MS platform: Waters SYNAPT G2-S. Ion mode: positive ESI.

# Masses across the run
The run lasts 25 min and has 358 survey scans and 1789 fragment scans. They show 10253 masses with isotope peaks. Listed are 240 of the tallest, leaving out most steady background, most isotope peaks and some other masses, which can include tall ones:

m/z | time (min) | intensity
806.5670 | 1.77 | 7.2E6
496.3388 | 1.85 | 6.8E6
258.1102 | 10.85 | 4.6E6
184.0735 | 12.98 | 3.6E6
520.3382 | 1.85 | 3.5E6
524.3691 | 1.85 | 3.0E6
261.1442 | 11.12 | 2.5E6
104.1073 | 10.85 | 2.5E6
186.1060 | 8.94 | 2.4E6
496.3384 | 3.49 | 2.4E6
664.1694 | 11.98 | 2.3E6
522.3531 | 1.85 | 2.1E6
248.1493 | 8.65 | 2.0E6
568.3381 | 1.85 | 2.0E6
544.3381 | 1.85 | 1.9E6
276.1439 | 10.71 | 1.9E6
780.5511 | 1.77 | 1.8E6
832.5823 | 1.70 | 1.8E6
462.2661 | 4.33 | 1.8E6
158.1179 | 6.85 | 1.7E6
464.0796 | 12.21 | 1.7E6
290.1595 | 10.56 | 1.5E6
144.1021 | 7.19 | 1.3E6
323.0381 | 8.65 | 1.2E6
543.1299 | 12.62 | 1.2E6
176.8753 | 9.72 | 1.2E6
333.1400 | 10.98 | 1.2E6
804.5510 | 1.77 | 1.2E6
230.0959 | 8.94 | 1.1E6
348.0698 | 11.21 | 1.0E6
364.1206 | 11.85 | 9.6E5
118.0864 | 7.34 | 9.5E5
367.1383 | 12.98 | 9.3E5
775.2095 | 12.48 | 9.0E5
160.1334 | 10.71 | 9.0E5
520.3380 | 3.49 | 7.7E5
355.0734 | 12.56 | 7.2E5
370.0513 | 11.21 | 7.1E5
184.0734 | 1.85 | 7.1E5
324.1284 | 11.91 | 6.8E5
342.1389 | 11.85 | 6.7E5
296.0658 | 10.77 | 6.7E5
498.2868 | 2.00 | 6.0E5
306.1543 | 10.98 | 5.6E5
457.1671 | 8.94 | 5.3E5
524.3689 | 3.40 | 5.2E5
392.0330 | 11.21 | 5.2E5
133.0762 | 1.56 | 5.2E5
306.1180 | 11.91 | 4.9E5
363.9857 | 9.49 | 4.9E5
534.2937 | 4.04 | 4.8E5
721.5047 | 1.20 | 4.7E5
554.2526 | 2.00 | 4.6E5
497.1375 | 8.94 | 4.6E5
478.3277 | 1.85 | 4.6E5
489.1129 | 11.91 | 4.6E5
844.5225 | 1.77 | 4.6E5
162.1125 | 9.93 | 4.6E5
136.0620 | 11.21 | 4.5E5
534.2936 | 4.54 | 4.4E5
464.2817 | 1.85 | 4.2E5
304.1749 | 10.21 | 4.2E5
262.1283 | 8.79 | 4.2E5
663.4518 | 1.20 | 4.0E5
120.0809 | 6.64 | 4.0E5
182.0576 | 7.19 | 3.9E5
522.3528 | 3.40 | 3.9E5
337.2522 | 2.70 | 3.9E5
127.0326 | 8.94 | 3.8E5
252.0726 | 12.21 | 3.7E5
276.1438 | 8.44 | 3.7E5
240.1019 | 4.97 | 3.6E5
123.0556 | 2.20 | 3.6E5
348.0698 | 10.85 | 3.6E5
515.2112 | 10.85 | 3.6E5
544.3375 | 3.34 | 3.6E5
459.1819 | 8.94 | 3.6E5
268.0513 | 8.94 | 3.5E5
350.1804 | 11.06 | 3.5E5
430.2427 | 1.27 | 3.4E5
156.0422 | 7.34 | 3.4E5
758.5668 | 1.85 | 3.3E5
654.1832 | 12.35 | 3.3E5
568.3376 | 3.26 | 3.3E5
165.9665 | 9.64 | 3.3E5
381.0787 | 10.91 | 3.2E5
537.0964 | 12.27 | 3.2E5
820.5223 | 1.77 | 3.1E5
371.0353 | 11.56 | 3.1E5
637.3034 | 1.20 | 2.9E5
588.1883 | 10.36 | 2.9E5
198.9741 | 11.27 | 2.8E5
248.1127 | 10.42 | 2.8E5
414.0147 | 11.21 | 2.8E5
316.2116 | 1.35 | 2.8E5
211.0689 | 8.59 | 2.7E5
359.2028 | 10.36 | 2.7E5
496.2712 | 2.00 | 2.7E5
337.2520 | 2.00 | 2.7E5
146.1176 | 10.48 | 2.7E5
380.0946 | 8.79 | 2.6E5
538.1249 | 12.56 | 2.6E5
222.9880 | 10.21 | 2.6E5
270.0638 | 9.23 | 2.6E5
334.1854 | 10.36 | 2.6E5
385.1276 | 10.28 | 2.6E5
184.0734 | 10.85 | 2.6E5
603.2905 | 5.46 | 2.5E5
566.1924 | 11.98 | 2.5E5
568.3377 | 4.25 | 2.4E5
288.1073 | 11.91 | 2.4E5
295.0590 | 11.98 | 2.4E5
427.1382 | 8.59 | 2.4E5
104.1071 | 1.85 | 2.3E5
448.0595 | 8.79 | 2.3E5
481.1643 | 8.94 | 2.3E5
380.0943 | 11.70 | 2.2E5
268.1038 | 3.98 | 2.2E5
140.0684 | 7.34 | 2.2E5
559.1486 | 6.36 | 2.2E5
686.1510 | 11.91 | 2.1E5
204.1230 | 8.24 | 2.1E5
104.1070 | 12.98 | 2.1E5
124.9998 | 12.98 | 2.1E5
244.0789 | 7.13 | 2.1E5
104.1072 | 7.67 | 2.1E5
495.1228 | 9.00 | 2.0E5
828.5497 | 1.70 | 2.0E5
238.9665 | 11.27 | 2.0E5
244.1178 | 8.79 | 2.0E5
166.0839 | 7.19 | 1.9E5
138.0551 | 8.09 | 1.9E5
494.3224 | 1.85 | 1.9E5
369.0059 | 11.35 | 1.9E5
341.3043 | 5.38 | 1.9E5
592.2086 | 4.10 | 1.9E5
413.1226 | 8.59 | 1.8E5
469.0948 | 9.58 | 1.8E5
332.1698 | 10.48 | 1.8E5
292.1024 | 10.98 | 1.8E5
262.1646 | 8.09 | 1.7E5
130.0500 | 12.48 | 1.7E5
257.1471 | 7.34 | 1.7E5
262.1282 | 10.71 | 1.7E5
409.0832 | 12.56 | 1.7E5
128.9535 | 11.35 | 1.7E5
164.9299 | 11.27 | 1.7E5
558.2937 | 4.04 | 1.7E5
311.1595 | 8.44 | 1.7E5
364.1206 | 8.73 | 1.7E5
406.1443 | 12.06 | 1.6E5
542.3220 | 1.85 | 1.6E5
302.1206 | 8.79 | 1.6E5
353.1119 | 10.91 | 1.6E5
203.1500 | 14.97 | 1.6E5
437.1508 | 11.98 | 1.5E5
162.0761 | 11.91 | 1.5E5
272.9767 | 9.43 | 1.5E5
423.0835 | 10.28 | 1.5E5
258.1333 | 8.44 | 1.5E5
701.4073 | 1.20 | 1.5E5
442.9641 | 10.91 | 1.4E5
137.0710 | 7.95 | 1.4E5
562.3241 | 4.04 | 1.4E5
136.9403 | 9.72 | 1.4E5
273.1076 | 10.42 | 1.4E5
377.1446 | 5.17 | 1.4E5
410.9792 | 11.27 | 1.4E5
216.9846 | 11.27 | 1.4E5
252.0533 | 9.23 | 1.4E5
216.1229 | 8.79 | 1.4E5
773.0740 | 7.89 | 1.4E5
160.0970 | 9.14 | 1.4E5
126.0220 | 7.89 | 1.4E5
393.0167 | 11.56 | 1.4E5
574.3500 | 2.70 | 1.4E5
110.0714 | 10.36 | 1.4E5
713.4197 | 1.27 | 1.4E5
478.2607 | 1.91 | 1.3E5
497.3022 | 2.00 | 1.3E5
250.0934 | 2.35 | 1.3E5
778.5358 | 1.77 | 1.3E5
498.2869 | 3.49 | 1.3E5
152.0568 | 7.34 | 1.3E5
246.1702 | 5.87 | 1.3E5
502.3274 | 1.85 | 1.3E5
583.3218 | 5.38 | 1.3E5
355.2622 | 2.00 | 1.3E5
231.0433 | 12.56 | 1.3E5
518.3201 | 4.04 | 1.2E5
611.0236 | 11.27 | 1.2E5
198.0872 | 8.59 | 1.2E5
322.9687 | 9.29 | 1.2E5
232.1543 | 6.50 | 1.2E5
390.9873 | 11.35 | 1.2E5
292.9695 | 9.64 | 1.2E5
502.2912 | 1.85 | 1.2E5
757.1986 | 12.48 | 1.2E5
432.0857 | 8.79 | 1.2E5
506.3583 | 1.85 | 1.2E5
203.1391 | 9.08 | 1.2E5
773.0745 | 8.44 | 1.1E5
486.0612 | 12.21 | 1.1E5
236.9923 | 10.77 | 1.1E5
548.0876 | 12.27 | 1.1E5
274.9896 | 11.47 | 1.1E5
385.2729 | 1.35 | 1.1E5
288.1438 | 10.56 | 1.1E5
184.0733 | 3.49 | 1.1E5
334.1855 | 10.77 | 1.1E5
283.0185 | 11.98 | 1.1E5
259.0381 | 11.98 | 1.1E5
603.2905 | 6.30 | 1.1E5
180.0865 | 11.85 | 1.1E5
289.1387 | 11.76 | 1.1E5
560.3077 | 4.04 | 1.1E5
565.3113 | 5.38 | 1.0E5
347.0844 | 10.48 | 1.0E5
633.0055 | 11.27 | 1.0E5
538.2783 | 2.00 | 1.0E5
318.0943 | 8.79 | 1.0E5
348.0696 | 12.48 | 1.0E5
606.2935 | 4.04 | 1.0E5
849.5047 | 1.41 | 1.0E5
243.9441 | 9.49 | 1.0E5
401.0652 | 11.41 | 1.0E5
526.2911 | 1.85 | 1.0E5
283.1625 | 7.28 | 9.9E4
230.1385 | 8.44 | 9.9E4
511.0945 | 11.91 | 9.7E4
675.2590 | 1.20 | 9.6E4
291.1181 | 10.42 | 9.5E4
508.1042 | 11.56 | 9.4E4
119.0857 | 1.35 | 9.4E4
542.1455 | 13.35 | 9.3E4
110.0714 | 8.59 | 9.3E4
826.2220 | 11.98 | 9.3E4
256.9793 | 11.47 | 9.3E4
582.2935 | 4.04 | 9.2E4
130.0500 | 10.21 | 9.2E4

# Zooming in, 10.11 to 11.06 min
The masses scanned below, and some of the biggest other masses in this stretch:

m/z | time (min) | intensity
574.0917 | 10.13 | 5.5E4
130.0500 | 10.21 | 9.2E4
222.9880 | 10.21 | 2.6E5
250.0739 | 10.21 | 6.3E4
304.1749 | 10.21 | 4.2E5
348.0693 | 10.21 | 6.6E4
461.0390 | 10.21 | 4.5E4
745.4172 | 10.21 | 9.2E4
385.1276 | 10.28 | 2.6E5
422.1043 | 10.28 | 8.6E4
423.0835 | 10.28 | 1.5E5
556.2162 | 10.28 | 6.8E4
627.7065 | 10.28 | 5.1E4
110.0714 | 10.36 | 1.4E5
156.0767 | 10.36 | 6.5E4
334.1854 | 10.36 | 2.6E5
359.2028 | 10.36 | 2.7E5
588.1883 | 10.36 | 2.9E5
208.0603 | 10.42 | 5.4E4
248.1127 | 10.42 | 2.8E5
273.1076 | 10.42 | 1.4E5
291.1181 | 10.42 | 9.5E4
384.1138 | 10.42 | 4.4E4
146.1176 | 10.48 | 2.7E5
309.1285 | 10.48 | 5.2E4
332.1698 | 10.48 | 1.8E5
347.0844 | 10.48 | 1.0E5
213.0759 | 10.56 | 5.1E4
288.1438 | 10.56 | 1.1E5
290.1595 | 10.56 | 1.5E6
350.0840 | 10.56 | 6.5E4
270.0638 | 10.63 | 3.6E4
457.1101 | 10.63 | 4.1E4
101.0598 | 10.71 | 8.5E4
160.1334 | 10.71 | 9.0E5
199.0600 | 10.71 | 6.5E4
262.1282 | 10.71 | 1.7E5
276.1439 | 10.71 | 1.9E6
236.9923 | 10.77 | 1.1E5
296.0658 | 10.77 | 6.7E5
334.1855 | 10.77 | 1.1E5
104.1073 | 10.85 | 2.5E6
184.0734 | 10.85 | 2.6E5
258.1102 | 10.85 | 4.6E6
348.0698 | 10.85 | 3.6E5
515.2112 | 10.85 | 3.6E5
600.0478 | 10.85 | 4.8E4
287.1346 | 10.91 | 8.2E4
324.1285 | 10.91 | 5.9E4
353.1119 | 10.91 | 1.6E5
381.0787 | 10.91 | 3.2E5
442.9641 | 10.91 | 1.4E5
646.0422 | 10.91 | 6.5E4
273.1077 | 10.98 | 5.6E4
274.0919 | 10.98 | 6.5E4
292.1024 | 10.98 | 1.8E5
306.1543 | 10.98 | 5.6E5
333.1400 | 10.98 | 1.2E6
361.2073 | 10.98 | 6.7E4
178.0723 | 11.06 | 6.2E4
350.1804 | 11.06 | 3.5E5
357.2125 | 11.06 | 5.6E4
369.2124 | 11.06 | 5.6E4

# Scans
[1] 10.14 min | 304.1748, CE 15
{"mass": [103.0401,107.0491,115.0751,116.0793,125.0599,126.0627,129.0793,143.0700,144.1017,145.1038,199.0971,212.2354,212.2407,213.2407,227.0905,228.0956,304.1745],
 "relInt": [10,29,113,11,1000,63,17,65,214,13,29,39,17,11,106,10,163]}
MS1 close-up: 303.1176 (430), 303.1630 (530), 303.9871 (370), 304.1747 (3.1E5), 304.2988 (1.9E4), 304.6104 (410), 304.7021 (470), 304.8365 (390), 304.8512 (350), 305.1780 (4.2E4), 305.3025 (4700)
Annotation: The ion is C14H26NO6+.
Assigned peaks: 304.1745 = precursor; 227.0905 = C11H15O5+; 144.1017 = C7H14NO2+; 143.0700 = C7H11O3+; 125.0599 = C7H9O2+; 115.0751 = C6H11O2+

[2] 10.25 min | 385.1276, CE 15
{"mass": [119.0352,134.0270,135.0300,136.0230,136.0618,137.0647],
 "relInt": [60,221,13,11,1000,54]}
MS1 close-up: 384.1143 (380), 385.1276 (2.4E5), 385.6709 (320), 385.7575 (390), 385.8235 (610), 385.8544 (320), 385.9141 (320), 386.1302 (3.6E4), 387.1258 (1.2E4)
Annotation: [M+H]+ of C14H20N6O5S: S-adenosylhomocysteine, Nc1ncnc2c1ncn2C1OC(CSCCC(N)C(=O)O)C(O)C1O, or an isomer much like it. Likely class: 5'-deoxyribonucleosides.
Ranked candidates for C14H20N6O5S [M+H]+: S-adenosylhomocysteine, Nc1ncnc2c1ncn2C1OC(CSCCC(N)C(=O)O)C(O)C1O (40%); other (60%)
Assigned peaks: 136.0618 = C5H6N5+; 134.0270 = C4H8NO2S+; 119.0352 = C5H3N4+

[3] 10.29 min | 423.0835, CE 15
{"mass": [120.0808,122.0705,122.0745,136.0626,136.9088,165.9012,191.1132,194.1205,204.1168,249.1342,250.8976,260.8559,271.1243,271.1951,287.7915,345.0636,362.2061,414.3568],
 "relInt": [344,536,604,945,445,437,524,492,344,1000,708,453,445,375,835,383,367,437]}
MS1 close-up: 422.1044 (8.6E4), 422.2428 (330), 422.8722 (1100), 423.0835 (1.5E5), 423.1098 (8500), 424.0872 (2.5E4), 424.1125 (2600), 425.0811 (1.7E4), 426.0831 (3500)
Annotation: Elutes with scan 2, and the two masses fit one molecule, C14H20N6O5S, as [M+H]+ there and [M+K]+ here. That would make the ion C14H20KN6O5S+.

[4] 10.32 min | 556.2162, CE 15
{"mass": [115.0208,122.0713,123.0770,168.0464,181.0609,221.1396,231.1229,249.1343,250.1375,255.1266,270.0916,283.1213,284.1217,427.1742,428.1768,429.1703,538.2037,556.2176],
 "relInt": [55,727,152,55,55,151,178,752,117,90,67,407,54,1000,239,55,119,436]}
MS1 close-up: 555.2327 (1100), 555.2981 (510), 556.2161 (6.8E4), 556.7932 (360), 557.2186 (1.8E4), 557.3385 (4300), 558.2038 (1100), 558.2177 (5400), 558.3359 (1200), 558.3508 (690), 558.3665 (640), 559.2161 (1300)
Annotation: Likely formula C22H33N7O8S ([M+H]+, ion C22H34N7O8S+).
Ranked candidates for C22H33N7O8S [M+H]+: CC(=C(CCO)SCC(NC(=O)CCC(N)C(=O)O)C(=O)NCC(=O)O)N(C=O)Cc1cnc(C)nc1N (in silico) (13%); other (87%)
Assigned peaks: 556.2176 = precursor; 427.1742 = C17H27N6O5S+; 221.1396 = C11H17N4O+; 181.0609 = C8H9N2O3+; 122.0713 = C6H8N3+; 115.0208 = C5H7OS+

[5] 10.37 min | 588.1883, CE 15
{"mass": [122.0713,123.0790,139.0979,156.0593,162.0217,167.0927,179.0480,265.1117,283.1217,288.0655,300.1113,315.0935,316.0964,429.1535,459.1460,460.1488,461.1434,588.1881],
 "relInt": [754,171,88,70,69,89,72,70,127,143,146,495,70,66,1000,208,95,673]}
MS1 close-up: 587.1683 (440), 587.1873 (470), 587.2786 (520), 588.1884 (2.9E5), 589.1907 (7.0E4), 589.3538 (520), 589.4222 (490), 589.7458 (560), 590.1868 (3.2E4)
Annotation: Likely formula C22H33N7O8S2 ([M+H]+, ion C22H34N7O8S2+).
Ranked candidates for C22H33N7O8S2 [M+H]+: CC(=C(CCO)SSCC(NC(=O)CCC(N)C(=O)O)C(=O)NCC(=O)O)N(C=O)Cc1cnc(C)nc1N (in silico) (15%); other (85%)
Assigned peaks: 588.1881 = precursor; 179.0480 = C5H11N2O3S+; 167.0927 = C7H11N4O+; 162.0217 = C5H8NO3S+; 156.0593 = C6H10N3S+; 139.0979 = C6H11N4+; 123.0790 = C6H9N3+•; 122.0713 = C6H8N3+

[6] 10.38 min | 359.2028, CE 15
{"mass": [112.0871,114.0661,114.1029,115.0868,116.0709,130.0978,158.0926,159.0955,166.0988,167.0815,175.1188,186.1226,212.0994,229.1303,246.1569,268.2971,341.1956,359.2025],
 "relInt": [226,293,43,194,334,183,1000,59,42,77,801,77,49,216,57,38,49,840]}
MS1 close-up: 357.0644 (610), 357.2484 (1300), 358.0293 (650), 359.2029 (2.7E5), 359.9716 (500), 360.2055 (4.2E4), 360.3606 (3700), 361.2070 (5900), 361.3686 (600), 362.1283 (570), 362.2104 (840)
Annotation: Likely formula C14H26N6O5 ([M+H]+, ion C14H27N6O5+).
Assigned peaks: 359.2025 = precursor; 246.1569 = C9H20N5O3+; 229.1303 = C9H17N4O3+; 175.1188 = C6H15N4O2+; 167.0815 = C8H11N2O2+; 158.0926 = C6H12N3O2+; 130.0978 = C5H12N3O+; 116.0709 = C5H10NO2+; 115.0868 = C5H11N2O+; 114.1029 = C5H12N3+; 114.0661 = C4H8N3O+; 112.0871 = C5H10N3+

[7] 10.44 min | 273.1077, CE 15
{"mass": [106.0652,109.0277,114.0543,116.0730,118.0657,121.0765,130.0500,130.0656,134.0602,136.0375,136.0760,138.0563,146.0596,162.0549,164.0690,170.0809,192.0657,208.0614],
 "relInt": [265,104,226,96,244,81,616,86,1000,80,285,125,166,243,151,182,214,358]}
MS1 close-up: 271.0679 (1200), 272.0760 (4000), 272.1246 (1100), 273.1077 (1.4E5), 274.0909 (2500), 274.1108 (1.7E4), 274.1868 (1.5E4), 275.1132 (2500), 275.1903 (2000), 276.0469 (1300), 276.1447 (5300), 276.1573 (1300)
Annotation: Ion formula probably C11H17N2O6+.
Assigned peaks: 208.0614 = C10H10NO4+; 192.0657 = C10H10NO3+; 170.0809 = C8H12NO3+; 162.0549 = C9H8NO2+; 146.0596 = C9H8NO+; 136.0760 = C8H10NO+; 134.0602 = C8H8NO+; 130.0656 = C9H8N+; 130.0500 = C5H8NO3+; 121.0765 = C7H9N2+; 118.0657 = C8H8N+; 114.0543 = C5H8NO2+; 109.0277 = C6H5O2+; 106.0652 = C7H8N+

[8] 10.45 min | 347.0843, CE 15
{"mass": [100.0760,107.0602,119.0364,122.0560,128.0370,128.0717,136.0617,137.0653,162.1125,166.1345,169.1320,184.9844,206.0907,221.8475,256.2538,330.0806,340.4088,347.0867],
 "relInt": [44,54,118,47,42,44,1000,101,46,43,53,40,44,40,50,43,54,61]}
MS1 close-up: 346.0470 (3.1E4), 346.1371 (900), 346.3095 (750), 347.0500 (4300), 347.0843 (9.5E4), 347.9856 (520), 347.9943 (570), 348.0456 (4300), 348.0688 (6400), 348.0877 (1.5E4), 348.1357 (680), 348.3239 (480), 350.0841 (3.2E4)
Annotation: [M+H]+ of C10H15N6O6P; a weak lead is NCC1OC(n2cnc3c(N)ncnc32)C(O)C1OP(=O)(O)O or something close to it. A better scan would help confirm this.
Ranked candidates for C10H15N6O6P [M+H]+: NCC1OC(n2cnc3c(N)ncnc32)C(O)C1OP(=O)(O)O (19%); other (81%)
Assigned peaks: 347.0867 = precursor; 166.1345 = C9H16N3+; 162.1125 = C7H16NO3+; 136.0617 = C5H6N5+; 107.0602 = C6H7N2+; 100.0760 = C5H10NO+

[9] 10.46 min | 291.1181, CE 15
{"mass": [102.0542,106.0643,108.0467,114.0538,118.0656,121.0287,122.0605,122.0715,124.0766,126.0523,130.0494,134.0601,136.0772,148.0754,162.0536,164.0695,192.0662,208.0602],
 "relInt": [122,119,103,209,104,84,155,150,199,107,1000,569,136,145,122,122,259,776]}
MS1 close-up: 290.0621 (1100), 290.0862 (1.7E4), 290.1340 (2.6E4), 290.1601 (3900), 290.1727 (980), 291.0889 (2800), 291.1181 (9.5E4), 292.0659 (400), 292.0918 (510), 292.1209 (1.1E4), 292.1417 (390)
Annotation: Ion formula probably C11H19N2O7+. Another ion of the same compound would help confirm this.
Assigned peaks: 208.0602 = C10H10NO4+; 192.0662 = C10H10NO3+; 148.0754 = C9H10NO+; 134.0601 = C8H8NO+; 130.0494 = C5H8NO3+; 124.0766 = C7H10NO+; 122.0605 = C7H8NO+; 121.0287 = C7H5O2+; 118.0656 = C8H8N+; 106.0643 = C7H8N+; 102.0542 = C4H8NO2+

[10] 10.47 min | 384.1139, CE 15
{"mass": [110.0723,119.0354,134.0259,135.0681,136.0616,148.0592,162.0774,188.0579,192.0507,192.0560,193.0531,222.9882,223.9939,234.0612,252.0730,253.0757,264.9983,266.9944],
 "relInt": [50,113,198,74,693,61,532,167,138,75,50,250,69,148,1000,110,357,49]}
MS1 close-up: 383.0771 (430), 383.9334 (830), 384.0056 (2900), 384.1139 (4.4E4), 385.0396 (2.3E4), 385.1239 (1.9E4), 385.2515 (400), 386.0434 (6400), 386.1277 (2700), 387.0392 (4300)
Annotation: Level 3: C14H17N5O8 | [M+H]+ | S-N6-succinyladenosine or isomer | O=C(O)CC(Nc1ncnc2c1ncn2C1OC(CO)C(O)C1O)C(=O)O. Class: Nucleosides, nucleotides, and analogues > Purine nucleosides.
Assigned peaks: 252.0730 = C9H10N5O4+; 188.0579 = C10H8N2O2+•; 162.0774 = C7H8N5+; 136.0616 = C5H6N5+; 119.0354 = C5H3N4+

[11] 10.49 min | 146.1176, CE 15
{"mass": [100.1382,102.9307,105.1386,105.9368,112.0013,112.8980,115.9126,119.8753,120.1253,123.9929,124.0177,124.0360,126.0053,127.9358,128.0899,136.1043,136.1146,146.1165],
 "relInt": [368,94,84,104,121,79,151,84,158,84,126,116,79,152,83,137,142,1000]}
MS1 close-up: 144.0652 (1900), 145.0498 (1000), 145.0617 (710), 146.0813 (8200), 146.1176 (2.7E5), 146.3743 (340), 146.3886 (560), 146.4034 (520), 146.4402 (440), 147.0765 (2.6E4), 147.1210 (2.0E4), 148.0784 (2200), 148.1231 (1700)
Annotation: Ion formula probably C7H16NO2+. A better scan would help confirm this. Some main peaks are unassigned, so the spectrum may be mixed.

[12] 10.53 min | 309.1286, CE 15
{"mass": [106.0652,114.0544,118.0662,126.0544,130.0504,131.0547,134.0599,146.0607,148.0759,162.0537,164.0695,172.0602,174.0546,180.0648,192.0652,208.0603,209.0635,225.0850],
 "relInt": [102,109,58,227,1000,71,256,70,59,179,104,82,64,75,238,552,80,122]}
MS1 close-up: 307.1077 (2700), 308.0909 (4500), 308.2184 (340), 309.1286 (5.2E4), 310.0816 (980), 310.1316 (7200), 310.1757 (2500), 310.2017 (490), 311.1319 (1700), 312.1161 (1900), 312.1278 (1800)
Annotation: [M+H]+ of C11H20N2O8; a weak lead is NC(=O)CCC(NCC(=O)C(O)C(O)C(O)CO)C(=O)O or something close to it. Likely class: Carboxylic acids and derivatives.
Ranked candidates for C11H20N2O8 [M+H]+: NC(=O)CCC(NCC(=O)C(O)C(O)C(O)CO)C(=O)O (39%); other (61%)
Assigned peaks: 208.0603 = C10H10NO4+; 192.0652 = C10H10NO3+; 180.0648 = C9H10NO3+; 174.0546 = C10H8NO2+; 172.0602 = C7H10NO4+; 148.0759 = C9H10NO+; 146.0607 = C9H8NO+; 134.0599 = C8H8NO+; 130.0504 = C5H8NO3+; 126.0544 = C6H8NO2+; 114.0544 = C5H8NO2+; 106.0652 = C7H8N+

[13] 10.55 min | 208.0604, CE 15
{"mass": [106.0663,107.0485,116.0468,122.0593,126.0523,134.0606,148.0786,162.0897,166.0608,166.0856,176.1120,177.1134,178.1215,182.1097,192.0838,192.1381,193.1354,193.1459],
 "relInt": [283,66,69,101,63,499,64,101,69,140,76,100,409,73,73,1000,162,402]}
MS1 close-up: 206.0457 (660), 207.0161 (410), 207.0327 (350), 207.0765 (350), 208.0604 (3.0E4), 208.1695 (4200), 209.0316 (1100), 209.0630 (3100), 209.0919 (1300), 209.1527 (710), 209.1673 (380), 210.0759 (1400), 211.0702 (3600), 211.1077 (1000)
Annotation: Comes out with scan 12, whose fragments include this mass, so it may be a piece broken off in the ion source. From this scan alone: Ion formula probably C10H10NO4+. A better scan would help confirm this. Some main peaks are unassigned, so the spectrum may be mixed.

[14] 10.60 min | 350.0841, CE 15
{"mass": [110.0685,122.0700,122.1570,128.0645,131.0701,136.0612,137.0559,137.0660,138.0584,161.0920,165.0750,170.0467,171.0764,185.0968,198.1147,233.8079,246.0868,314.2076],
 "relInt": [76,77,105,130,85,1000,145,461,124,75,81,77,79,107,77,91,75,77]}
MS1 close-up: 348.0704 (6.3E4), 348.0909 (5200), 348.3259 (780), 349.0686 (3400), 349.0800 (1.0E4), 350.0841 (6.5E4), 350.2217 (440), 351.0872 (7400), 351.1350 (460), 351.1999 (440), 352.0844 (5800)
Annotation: Low-mass fragments fit 171.0764 C7H11N2O3+, 161.0920 C6H13N2O3+.

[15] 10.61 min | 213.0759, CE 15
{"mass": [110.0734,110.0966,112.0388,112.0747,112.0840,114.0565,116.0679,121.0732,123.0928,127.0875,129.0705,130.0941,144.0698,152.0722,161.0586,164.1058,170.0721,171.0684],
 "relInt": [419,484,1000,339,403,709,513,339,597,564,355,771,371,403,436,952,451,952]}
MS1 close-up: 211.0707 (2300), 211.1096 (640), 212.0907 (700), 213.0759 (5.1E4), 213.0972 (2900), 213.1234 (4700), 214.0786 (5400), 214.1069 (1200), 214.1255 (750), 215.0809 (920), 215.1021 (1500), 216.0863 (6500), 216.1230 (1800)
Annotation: Low-mass fragments fit 129.0705 C10H9+.

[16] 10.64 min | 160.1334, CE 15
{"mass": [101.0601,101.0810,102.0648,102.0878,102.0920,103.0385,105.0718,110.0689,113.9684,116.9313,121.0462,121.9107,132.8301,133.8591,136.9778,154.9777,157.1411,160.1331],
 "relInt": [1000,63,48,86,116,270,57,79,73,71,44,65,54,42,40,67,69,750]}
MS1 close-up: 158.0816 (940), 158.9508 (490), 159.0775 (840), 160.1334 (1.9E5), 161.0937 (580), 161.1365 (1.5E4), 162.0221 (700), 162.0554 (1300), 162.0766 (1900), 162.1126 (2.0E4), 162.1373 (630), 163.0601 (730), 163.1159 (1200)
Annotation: Ion formula probably C8H18NO2+. A better scan would help confirm this.
Ranked candidates for C8H18NO2 [M]+: methacholine, CC(=O)OC(C)C[N+](C)(C)C (18%); other (82%)
Assigned peaks: 160.1331 = precursor; 102.0920 = C5H12NO+ (loss of C3H6O); 101.0601 = C5H9O2+ (loss of C3H9N)

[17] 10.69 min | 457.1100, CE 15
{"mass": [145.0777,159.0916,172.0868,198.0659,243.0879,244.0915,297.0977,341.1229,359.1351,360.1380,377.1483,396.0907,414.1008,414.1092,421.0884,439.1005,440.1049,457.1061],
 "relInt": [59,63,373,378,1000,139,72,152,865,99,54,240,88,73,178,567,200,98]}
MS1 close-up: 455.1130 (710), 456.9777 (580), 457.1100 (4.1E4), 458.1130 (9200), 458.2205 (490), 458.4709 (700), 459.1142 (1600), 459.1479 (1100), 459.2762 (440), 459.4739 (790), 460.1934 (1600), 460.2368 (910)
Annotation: Likely formula C17H21N4O9P ([M+H]+, ion C17H22N4O9P+).
Ranked candidates for C17H21N4O9P [M+H]+: flavin mononucleotide, Cc1cc2nc3c(O)nc(=O)nc-3n(CC(O)C(O)C(O)COP(=O)(O)O)c2cc1C (29%); Cc1cc2nc3c(=O)[nH]c(=O)nc-3n(CC(O)C(O)C(CO)OP(=O)(O)O)c2cc1C (6%); Cc1ccc2c(nc3c(=O)[nH]c(=O)nc-3n2CC(O)C(O)C(O)COP(=O)(O)O)c1C (6%); Cc1cc2nc3c(=O)[nH]c(=O)nc-3n(CC(O)C(OP(=O)(O)O)C(O)CO)c2cc1C (6%); Cc1cc2nc3c(=O)n(P(=O)(O)O)c(=O)nc-3n(CC(O)C(O)C(O)CO)c2cc1C (5%); other (48%)
Assigned peaks: 439.1005 = C17H20N4O8P+ (loss of H2O); 359.1351 = C17H19N4O5+ (loss of H3PO4); 243.0879 = C12H11N4O2+; 198.0659 = C11H8N3O+; 172.0868 = C10H10N3+; 159.0916 = C10H11N2+

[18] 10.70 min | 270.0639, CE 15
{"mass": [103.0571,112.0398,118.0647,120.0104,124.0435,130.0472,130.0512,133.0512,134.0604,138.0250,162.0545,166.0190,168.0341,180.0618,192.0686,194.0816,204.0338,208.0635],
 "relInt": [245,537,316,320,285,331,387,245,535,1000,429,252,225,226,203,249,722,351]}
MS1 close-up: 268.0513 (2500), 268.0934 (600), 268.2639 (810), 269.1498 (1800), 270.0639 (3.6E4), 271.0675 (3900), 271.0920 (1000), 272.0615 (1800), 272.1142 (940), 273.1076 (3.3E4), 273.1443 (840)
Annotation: The ion is C8H16NO7S+. A better scan would help confirm this.

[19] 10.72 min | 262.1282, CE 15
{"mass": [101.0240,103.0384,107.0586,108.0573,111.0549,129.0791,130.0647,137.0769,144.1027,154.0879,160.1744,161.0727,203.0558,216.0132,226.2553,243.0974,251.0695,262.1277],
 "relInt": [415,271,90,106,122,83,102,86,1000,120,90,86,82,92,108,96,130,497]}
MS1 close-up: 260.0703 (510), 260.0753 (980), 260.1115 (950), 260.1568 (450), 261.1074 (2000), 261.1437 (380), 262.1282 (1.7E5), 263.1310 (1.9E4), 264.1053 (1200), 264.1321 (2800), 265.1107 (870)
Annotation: Ion formula probably C11H20NO6+.
Assigned peaks: 262.1277 = precursor; 203.0558 = C8H11O6+ (loss of C3H9N); 144.1027 = C7H14NO2+; 130.0647 = C9H8N+; 108.0573 = C7H8O+•; 103.0384 = C4H7O3+; 101.0240 = C4H5O3+

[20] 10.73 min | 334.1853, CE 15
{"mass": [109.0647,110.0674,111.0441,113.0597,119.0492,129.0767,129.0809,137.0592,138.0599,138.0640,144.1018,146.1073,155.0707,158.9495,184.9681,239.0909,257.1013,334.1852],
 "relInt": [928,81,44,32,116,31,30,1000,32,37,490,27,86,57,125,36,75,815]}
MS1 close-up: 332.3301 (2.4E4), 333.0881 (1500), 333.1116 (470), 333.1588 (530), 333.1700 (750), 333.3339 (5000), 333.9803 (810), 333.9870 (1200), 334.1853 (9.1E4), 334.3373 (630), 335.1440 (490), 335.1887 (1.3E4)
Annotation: A weak lead: CAR 8:1;O3, C15H27NO7, [M+H]+.
Assigned peaks: 334.1852 = precursor; 257.1013 = C12H17O6+; 155.0707 = C8H11O3+; 144.1018 = C7H14NO2+; 137.0592 = C8H9O2+; 119.0492 = C8H7O+; 111.0441 = C6H7O2+; 109.0647 = C7H9O+

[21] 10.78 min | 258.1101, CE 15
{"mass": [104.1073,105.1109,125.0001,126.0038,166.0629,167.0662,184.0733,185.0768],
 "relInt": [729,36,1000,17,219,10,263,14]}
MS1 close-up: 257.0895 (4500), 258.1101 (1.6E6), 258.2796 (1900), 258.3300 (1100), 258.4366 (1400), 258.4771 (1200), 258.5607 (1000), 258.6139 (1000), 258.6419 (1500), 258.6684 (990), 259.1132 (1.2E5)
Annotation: The ion is C8H21NO6P+. Likely class: Glycerophospholipids.
Assigned peaks: 184.0733 = C5H15NO4P+ (loss of C3H6O2); 166.0629 = C5H13NO3P+ (loss of C3H8O3); 125.0001 = C2H6O4P+; 104.1073 = C5H14NO+

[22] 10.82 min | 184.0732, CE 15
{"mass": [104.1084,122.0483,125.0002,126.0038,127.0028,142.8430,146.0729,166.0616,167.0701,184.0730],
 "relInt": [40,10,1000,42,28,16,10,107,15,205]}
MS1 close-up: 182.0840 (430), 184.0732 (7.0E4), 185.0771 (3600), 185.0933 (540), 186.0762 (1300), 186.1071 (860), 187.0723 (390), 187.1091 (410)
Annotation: Appears at about the same time as scan 21, whose fragments include this mass, so it may be a piece formed before the scan. From this scan alone: The ion is C5H15NO4P+.
Assigned peaks: 184.0730 = precursor; 125.0002 = C2H6O4P+ (loss of C3H9N)

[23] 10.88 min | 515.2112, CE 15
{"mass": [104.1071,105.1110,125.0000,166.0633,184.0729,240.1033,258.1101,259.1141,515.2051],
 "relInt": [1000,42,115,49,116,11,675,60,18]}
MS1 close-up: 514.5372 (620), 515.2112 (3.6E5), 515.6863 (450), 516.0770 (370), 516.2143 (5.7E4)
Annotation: The ion is C16H41N2O12P2+. Likely class: Glycerophospholipids.
Assigned peaks: 258.1101 = C8H21NO6P+; 184.0729 = C5H15NO4P+; 166.0633 = C5H13NO3P+; 125.0000 = C2H6O4P+; 104.1071 = C5H14NO+

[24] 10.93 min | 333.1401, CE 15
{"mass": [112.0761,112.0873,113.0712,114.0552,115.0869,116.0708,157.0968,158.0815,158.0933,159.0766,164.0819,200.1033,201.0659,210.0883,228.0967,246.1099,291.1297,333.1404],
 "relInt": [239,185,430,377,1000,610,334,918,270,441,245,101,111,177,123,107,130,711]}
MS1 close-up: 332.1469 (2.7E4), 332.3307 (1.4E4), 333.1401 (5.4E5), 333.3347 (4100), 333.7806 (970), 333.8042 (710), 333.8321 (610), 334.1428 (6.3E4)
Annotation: Likely formula C12H20N4O7 ([M+H]+, ion C12H21N4O7+). Likely class: Carboxylic acids and derivatives.
Ranked candidates for C12H20N4O7 [M+H]+: CC(=O)NC(CCCNC(=N)NC(CC(=O)O)C(=O)O)C(=O)O (in silico) (22%); other (78%)
Assigned peaks: 333.1404 = precursor; 291.1297 = C10H19N4O6+ (loss of C2H2O); 228.0967 = C9H14N3O4+; 210.0883 = C9H12N3O3+; 201.0659 = C11H9N2O2+; 200.1033 = C8H14N3O3+; 164.0819 = C8H10N3O+; 159.0766 = C6H11N2O3+; 158.0933 = C6H12N3O2+; 158.0815 = C7H12NO3+; 157.0968 = C7H13N2O2+; 116.0708 = C5H10NO2+; 115.0869 = C5H11N2O+; 114.0552 = C5H8NO2+; 113.0712 = C5H9N2O+; 112.0873 = C5H10N3+; 112.0761 = C6H10NO+

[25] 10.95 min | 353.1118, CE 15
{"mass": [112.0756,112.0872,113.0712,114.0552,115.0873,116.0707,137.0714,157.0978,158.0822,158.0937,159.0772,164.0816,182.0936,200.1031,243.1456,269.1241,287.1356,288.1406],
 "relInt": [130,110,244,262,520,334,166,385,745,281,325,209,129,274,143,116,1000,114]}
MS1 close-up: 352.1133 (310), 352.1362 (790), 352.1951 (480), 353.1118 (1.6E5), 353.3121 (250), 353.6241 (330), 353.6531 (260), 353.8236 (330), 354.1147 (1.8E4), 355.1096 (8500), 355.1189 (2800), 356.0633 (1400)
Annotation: Low-mass fragments fit 137.0714 C7H9N2O+, 116.0707 C5H10NO2+, 115.0873 C5H11N2O+, 114.0552 C5H8NO2+, 113.0712 C5H9N2O+.

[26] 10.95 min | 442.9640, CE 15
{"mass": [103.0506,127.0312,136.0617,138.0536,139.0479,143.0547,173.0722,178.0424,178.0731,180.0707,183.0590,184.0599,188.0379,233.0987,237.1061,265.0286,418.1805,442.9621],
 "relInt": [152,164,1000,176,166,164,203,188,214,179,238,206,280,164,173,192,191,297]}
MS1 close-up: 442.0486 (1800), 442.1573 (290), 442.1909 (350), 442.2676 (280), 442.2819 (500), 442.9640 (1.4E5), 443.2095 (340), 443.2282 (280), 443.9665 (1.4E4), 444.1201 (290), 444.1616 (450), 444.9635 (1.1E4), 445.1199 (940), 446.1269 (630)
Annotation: Ion formula probably C9H14KN2O12P2+. A better scan would help confirm this.

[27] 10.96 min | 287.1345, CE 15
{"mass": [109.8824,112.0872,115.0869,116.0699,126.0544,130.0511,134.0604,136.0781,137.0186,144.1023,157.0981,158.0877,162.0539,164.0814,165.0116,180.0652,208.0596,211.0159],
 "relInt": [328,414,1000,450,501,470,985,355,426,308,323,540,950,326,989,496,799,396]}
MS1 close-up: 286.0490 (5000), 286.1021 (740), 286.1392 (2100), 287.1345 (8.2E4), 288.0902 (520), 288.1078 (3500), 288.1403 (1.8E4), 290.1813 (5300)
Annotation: Low-mass fragments fit 144.1023 C7H14NO2+, 116.0699 C5H10NO2+, 115.0869 C5H11N2O+.

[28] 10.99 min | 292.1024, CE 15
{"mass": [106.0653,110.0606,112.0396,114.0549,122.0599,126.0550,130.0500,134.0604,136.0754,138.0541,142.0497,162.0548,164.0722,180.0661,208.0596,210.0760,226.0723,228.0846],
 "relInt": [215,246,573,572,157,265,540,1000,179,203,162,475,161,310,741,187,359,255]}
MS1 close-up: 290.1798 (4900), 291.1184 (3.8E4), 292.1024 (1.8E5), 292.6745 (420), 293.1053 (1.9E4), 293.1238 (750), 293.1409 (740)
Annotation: The ion is C11H18NO8+.
Assigned peaks: 210.0760 = C10H12NO4+; 208.0596 = C10H10NO4+; 180.0661 = C9H10NO3+; 162.0548 = C9H8NO2+; 142.0497 = C6H8NO3+; 138.0541 = C7H8NO2+; 136.0754 = C8H10NO+; 134.0604 = C8H8NO+; 130.0500 = C5H8NO3+; 126.0550 = C6H8NO2+; 122.0599 = C7H8NO+; 114.0549 = C5H8NO2+; 112.0396 = C5H6NO2+; 110.0606 = C6H8NO+; 106.0653 = C7H8N+

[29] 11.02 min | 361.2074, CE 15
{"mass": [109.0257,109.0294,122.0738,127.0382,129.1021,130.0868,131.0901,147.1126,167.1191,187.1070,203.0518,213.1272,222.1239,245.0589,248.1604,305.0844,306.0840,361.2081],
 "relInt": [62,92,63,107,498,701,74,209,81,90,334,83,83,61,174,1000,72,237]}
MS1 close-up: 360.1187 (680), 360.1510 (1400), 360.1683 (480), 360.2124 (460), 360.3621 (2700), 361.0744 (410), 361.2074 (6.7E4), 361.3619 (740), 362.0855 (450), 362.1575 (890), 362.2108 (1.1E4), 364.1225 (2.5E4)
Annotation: Low-mass fragments fit 147.1126 C6H15N2O2+, 130.0868 C6H12NO2+.

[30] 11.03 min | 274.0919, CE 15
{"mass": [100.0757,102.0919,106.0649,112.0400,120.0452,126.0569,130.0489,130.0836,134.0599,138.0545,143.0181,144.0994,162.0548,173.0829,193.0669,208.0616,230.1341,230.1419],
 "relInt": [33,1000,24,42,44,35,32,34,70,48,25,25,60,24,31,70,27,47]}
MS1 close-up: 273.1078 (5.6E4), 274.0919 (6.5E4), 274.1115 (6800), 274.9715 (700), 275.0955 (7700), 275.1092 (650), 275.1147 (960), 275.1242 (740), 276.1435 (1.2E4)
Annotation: Likely formula C11H17NO8 ([M+H-H2O]+, ion C11H16NO7+). Another ion of the same compound would help confirm this.
Assigned peaks: 208.0616 = C10H10NO4+; 162.0548 = C9H8NO2+; 138.0545 = C7H8NO2+; 134.0599 = C8H8NO+; 120.0452 = C7H6NO+; 112.0400 = C5H6NO2+; 102.0919 = C5H12NO+

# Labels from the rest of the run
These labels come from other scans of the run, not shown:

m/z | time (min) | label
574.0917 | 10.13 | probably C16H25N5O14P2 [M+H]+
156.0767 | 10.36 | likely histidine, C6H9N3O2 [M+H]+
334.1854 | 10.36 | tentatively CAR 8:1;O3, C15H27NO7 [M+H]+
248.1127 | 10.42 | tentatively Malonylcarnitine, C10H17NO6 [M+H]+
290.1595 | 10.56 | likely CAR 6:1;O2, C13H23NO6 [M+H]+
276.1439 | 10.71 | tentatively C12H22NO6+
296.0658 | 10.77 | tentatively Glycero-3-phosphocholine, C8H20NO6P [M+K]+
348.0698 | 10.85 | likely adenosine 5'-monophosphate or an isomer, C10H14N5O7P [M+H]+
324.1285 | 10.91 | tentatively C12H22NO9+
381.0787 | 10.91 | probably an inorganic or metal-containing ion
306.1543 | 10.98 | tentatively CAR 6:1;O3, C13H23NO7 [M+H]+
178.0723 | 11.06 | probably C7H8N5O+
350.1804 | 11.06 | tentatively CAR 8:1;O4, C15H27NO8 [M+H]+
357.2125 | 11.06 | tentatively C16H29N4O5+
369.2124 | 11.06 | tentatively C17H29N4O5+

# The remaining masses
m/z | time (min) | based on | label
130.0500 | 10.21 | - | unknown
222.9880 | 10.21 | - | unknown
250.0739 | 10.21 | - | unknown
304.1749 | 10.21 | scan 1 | C14H26NO6+
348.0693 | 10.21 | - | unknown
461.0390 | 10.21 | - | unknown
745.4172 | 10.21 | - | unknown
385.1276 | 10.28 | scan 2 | S-adenosylhomocysteine or an isomer, C14H20N6O5S [M+H]+
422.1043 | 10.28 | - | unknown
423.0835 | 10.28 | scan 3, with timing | probably [M+K]+ of the molecule that gives 385.1276 (S-adenosylhomocysteine or an isomer)
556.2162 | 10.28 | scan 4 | probably C22H33N7O8S [M+H]+
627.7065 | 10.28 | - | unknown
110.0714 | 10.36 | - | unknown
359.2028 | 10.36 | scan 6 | probably C14H26N6O5 [M+H]+
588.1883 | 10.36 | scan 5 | probably C22H33N7O8S2 [M+H]+
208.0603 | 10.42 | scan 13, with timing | C10H10NO4+, probably an in-source fragment of the molecule that gives 309.1285 (tentatively NC(=O)CCC(NCC(=O)C(O)C(O)C(O)CO)C(=O)O or an isomer)
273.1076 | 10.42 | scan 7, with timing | probably [M+H-2H2O]+ of the molecule that gives 309.1285 (tentatively NC(=O)CCC(NCC(=O)C(O)C(O)C(O)CO)C(=O)O or an isomer)
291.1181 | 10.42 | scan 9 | tentatively C11H19N2O7+
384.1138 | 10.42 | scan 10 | tentatively S-N6-succinyladenosine or an isomer, C14H17N5O8 [M+H]+
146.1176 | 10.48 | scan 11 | tentatively C7H16NO2+ (the spectrum may be mixed)
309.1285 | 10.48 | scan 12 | tentatively NC(=O)CCC(NCC(=O)C(O)C(O)C(O)CO)C(=O)O or an isomer, C11H20N2O8 [M+H]+
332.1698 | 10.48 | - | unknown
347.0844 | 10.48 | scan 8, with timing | tentatively NCC1OC(n2cnc3c(N)ncnc32)C(O)C1OP(=O)(O)O or an isomer, C10H15N6O6P [M+H]+, though it may just be [M+K]+ of the molecule that gives 309.1285 (tentatively NC(=O)CCC(NCC(=O)C(O)C(O)C(O)CO)C(=O)O or an isomer)
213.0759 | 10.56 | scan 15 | unknown
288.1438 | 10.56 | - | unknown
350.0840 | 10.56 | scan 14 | unknown
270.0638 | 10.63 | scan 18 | probably C8H16NO7S+
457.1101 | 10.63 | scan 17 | probably C17H21N4O9P [M+H]+
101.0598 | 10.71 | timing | probably an in-source fragment of the molecule that gives 160.1334 (tentatively C8H18NO2+)
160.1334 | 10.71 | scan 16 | tentatively C8H18NO2+
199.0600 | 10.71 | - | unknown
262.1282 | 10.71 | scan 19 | tentatively C11H20NO6+
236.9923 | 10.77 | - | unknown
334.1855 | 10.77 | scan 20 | tentatively CAR 8:1;O3, C15H27NO7 [M+H]+
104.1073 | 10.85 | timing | probably an in-source fragment of the molecule that gives 258.1102 (C8H21NO6P+)
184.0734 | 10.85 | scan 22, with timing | C5H15NO4P+, probably an in-source fragment of the molecule that gives 258.1102 (C8H21NO6P+)
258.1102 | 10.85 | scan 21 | C8H21NO6P+
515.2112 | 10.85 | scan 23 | C16H41N2O12P2+
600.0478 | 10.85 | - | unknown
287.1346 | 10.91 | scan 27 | unknown
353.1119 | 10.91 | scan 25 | unknown
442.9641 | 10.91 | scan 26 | tentatively C9H14KN2O12P2+
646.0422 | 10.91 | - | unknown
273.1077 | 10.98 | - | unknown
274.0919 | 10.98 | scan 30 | probably C11H17NO8 [M+H-H2O]+
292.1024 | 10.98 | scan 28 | C11H18NO8+
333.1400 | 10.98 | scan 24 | probably C12H20N4O7 [M+H]+
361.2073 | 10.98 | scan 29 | unknown

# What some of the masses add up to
- At 10.28 min, 2 masses probably come from one molecule, S-adenosylhomocysteine or an isomer (C14H20N6O5S): 385.1276 [M+H]+ and 423.0835 [M+K]+.
- At 10.48 min, 3 masses probably come from one molecule, tentatively NC(=O)CCC(NCC(=O)C(O)C(O)C(O)CO)C(=O)O or an isomer (C11H20N2O8): 309.1285 [M+H]+, 273.1076 [M+H-2H2O]+ and 208.0603 fragment.